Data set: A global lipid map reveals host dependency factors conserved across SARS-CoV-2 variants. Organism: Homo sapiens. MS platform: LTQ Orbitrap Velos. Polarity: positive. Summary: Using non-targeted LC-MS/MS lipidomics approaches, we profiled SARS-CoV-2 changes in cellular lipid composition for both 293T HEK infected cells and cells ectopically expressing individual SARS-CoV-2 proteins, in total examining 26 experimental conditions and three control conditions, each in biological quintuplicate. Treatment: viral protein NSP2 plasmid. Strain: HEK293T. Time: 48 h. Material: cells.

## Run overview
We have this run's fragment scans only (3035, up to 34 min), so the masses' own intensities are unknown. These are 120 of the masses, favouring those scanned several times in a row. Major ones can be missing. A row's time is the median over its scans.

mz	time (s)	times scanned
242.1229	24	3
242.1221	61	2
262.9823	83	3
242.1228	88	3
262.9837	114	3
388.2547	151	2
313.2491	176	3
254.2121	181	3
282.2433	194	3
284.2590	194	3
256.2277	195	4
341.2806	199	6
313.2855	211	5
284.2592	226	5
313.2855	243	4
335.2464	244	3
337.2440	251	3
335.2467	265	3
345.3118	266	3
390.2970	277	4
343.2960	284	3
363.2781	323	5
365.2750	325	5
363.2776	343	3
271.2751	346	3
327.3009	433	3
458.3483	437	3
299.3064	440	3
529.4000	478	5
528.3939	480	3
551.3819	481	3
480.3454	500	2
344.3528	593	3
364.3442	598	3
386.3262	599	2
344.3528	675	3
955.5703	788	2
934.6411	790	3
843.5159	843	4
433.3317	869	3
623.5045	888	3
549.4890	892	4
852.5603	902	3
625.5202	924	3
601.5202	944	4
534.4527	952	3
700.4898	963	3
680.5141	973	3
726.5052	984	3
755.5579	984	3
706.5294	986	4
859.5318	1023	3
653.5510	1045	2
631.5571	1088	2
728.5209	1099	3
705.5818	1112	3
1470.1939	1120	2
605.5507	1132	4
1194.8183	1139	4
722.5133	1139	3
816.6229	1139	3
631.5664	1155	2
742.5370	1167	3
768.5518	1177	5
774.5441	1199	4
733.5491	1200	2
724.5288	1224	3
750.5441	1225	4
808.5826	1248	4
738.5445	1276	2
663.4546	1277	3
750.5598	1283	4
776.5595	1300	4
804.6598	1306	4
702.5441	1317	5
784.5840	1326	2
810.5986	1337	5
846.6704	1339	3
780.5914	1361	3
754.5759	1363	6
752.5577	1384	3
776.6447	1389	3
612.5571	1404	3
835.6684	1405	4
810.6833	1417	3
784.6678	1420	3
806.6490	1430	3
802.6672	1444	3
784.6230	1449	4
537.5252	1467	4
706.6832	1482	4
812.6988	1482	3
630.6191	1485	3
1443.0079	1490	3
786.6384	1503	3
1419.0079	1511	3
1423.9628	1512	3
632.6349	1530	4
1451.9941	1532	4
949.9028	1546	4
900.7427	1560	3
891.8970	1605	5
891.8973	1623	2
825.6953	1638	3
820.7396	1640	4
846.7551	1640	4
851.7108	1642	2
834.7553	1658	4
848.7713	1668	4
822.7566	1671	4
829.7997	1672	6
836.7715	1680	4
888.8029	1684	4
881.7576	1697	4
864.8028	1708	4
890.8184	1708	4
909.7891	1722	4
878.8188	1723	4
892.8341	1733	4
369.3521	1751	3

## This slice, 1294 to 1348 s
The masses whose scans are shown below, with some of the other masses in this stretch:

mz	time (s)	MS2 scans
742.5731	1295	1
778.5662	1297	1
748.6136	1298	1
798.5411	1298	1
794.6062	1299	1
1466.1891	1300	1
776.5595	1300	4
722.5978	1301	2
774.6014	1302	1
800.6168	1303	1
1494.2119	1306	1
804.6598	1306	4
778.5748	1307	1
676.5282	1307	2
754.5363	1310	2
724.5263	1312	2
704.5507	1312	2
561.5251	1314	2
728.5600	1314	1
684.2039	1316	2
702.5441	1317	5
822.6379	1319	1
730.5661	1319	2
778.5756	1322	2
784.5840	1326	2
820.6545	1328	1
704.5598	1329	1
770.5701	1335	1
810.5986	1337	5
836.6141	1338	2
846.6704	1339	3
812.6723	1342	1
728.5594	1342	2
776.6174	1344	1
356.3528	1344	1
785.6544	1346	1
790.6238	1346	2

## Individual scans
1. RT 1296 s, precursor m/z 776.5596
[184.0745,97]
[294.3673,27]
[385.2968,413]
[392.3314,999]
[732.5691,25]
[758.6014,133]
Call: Composition C45H79NO7P+; not identified further. Likely class: Glycerophospholipids. This scan alone may not settle the call.
Annotated peaks: 184.0745 C5H15NO4P+; 392.3314 C28H42N+

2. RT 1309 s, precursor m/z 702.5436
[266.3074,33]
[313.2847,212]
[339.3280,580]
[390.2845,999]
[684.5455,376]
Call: Tentative composition C39H77NO7P+. This scan alone may not settle the call.

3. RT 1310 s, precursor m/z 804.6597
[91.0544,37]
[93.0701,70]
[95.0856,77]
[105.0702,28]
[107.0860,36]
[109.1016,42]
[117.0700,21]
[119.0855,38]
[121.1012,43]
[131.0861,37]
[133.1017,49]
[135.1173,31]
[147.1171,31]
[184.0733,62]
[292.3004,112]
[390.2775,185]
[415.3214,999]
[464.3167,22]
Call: Small ions: 95.0856 C7H11+, 93.0701 C7H9+. No confident formula. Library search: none.

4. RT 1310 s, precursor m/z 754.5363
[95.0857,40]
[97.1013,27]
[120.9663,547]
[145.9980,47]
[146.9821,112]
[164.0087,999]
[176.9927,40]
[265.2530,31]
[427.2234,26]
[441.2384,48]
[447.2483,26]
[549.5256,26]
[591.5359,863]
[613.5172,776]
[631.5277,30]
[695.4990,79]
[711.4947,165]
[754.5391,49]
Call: C40H78NNaO8P+; most likely C40H78NO8P as [M+Na]+. No structure assigned.
Annotated peaks: 145.9980 C2H6NNaO3P+; 146.9821 C2H5NaO4P+; 164.0087 C2H8NNaO4P+; 441.2384 C21H39NaO6P+; 591.5359 C38H71O4+; 613.5172 C38H70NaO4+; 695.4990 C38H73NaO7P+; 711.4947 C38H73NaO8P+; 754.5391 C40H78NNaO8P+ precursor

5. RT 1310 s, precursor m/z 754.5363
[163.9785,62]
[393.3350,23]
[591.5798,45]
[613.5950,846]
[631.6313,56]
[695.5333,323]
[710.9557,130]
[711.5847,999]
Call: Composition C40H78NNaO8P+; not identified further. This scan alone may not settle the call. Much of the strong signal is not assigned to this ion.

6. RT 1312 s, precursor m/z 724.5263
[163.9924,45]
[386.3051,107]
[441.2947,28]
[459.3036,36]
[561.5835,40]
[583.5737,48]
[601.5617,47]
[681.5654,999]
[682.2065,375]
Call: Composition C39H76NNaO7P+; not identified further. This scan alone may not settle the call. Much of the strong signal is not assigned to this ion.

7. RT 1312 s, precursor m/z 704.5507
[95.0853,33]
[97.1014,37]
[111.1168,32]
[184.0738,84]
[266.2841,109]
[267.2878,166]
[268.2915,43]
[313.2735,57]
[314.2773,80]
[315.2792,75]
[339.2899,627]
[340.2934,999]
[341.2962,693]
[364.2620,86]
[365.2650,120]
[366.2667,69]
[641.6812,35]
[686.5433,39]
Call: Tentative composition C39H77NO7P+. The selected precursor is its M+2 isotope peak.

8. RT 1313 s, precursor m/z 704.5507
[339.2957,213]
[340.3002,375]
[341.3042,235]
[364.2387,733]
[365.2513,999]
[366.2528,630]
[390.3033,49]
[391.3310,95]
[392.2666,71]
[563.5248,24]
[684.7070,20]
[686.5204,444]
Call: Tentative composition C39H77NO7P+. The selected precursor is its M+2 isotope peak.

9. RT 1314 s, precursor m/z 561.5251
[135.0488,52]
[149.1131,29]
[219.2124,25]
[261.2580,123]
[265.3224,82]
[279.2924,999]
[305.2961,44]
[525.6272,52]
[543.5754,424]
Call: Tentative composition C37H69O3+. This scan alone may not settle the call. Much of the strong signal is not assigned to this ion.

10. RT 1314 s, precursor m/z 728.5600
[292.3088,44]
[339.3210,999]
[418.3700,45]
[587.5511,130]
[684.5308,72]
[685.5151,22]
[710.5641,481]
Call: Tentative composition C41H79NO7P+. Much of the strong signal is not assigned to this ion.

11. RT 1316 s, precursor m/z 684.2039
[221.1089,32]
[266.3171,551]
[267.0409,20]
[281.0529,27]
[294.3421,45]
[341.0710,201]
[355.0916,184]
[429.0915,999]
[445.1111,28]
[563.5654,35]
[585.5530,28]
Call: Likely siloxane background ion. This scan alone may not settle the call.

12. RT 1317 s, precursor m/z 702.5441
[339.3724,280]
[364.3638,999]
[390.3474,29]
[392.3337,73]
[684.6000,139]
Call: Tentative composition C39H77NO7P+. This scan alone may not settle the call. Much of the strong signal is not assigned to this ion.

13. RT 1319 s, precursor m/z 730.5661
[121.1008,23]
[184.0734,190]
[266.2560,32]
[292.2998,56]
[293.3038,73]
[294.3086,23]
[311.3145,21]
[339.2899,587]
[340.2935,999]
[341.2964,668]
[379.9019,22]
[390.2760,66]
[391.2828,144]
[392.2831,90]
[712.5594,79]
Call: Tentative composition C41H79NO7P+. The selected precursor is its M+2 isotope peak.

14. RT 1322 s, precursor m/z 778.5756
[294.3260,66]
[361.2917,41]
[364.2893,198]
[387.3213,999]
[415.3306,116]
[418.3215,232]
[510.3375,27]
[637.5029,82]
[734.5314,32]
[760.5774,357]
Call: Tentative composition C45H81NO7P+.

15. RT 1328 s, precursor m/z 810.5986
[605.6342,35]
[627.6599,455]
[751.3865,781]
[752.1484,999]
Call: Composition C44H86NNaO8P+; not identified further. This scan alone may not settle the call. Much of the strong signal is not assigned to this ion.

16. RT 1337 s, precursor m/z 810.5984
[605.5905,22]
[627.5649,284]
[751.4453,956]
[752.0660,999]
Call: Tentative composition C44H86NNaO8P+. This scan alone may not settle the call. Much of the strong signal is not assigned to this ion.

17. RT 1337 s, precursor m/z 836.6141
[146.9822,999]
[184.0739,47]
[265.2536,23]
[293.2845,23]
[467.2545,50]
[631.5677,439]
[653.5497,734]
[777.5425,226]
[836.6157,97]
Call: C46H88NNaO8P+; most likely C46H88NO8P as [M+Na]+. No structure assigned. Likely class: Glycerophospholipids. This scan alone may not settle the call.
Annotated peaks: 146.9822 C2H5NaO4P+; 467.2545 C23H41NaO6P+; 631.5677 C41H75O4+; 777.5425 C43H79NaO8P+; 836.6157 C46H88NNaO8P+ precursor

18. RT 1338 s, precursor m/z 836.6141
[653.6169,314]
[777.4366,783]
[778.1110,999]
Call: Tentative composition C46H88NNaO8P+. This scan alone may not settle the call. Much of the strong signal is not assigned to this ion.

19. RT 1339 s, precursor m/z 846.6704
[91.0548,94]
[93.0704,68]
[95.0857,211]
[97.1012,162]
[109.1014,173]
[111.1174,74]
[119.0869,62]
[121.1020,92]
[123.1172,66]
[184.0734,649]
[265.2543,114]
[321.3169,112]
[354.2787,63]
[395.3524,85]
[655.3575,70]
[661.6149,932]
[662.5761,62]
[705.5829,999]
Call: Small ions: 123.1172 C9H15+, 111.1174 C8H15+, 109.1014 C8H13+, 97.1012 C7H13+, 95.0857 C7H11+, 93.0704 C7H9+, 91.0548 C7H7+. No confident formula. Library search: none.

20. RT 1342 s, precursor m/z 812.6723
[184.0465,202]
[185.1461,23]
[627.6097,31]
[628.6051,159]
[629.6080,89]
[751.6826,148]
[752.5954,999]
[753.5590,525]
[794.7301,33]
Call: A weak lead: SM 42:3;O2, C47H91N2O6P, [M+H]+. The selected precursor is its M+1 isotope peak.

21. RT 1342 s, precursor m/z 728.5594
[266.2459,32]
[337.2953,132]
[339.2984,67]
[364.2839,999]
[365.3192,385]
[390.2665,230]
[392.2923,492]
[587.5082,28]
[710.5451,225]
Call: Composition C41H79NO7P+; not identified further. This scan alone may not settle the call.

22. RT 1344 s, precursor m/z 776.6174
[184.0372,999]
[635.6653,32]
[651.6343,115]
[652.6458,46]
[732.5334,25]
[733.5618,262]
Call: Likely the lipid PC 35:0 (C43H86NO8P, [M+H]+).
Annotated peaks: 184.0372 C4H11NO5P+

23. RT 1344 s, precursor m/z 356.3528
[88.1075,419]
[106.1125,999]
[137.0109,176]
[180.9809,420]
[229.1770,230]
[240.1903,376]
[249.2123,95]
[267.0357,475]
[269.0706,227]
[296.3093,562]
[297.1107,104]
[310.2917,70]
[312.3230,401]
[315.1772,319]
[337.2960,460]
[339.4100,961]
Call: Composition C22H46NO2+; not identified further. Much of the strong signal is not assigned to this ion.

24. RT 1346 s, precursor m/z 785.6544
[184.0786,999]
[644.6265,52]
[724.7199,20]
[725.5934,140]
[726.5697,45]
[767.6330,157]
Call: Composition C45H90N2O6P+; not identified further. Much of the strong signal is not assigned to this ion.

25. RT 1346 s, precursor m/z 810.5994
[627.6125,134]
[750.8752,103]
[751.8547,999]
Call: Tentative composition C44H86NNaO8P+. Much of the strong signal is not assigned to this ion.

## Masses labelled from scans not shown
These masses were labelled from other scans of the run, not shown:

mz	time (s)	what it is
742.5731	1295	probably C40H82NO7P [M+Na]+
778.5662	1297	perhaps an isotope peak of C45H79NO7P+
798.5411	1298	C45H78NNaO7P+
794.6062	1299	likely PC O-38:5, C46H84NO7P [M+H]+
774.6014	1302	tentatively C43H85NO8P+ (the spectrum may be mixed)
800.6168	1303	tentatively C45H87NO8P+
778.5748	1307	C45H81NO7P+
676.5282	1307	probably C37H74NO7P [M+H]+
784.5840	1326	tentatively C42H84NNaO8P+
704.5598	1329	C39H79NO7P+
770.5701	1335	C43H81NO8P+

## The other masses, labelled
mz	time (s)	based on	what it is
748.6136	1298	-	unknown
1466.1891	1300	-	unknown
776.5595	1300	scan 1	probably C45H79NO7P+
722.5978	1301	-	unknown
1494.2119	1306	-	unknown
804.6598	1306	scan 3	unknown
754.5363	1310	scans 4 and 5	probably C40H78NO8P [M+Na]+
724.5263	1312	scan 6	probably C39H76NNaO7P+ (the spectrum may be mixed)
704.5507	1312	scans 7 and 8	perhaps an isotope peak of C39H77NO7P+
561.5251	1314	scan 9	tentatively C37H69O3+ (the spectrum may be mixed)
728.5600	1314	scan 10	tentatively C41H79NO7P+ (the spectrum may be mixed)
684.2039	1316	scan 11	probably a siloxane background ion
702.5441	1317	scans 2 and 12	tentatively C39H77NO7P+
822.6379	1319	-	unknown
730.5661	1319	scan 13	perhaps an isotope peak of C41H79NO7P+
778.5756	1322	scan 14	tentatively C45H81NO7P+
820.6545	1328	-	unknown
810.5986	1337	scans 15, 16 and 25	probably C44H86NNaO8P+ (the spectrum may be mixed)
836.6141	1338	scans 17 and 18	probably C46H88NO8P [M+Na]+
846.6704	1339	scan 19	unknown
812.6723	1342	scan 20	perhaps an isotope peak of C47H92N2O6P+
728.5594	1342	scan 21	probably C41H79NO7P+
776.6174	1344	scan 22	likely PC 35:0, C43H86NO8P [M+H]+
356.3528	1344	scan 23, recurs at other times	probably C22H46NO2+ (the spectrum may be mixed) (perhaps background, or a peak's tail)
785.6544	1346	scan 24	probably C45H90N2O6P+ (the spectrum may be mixed)
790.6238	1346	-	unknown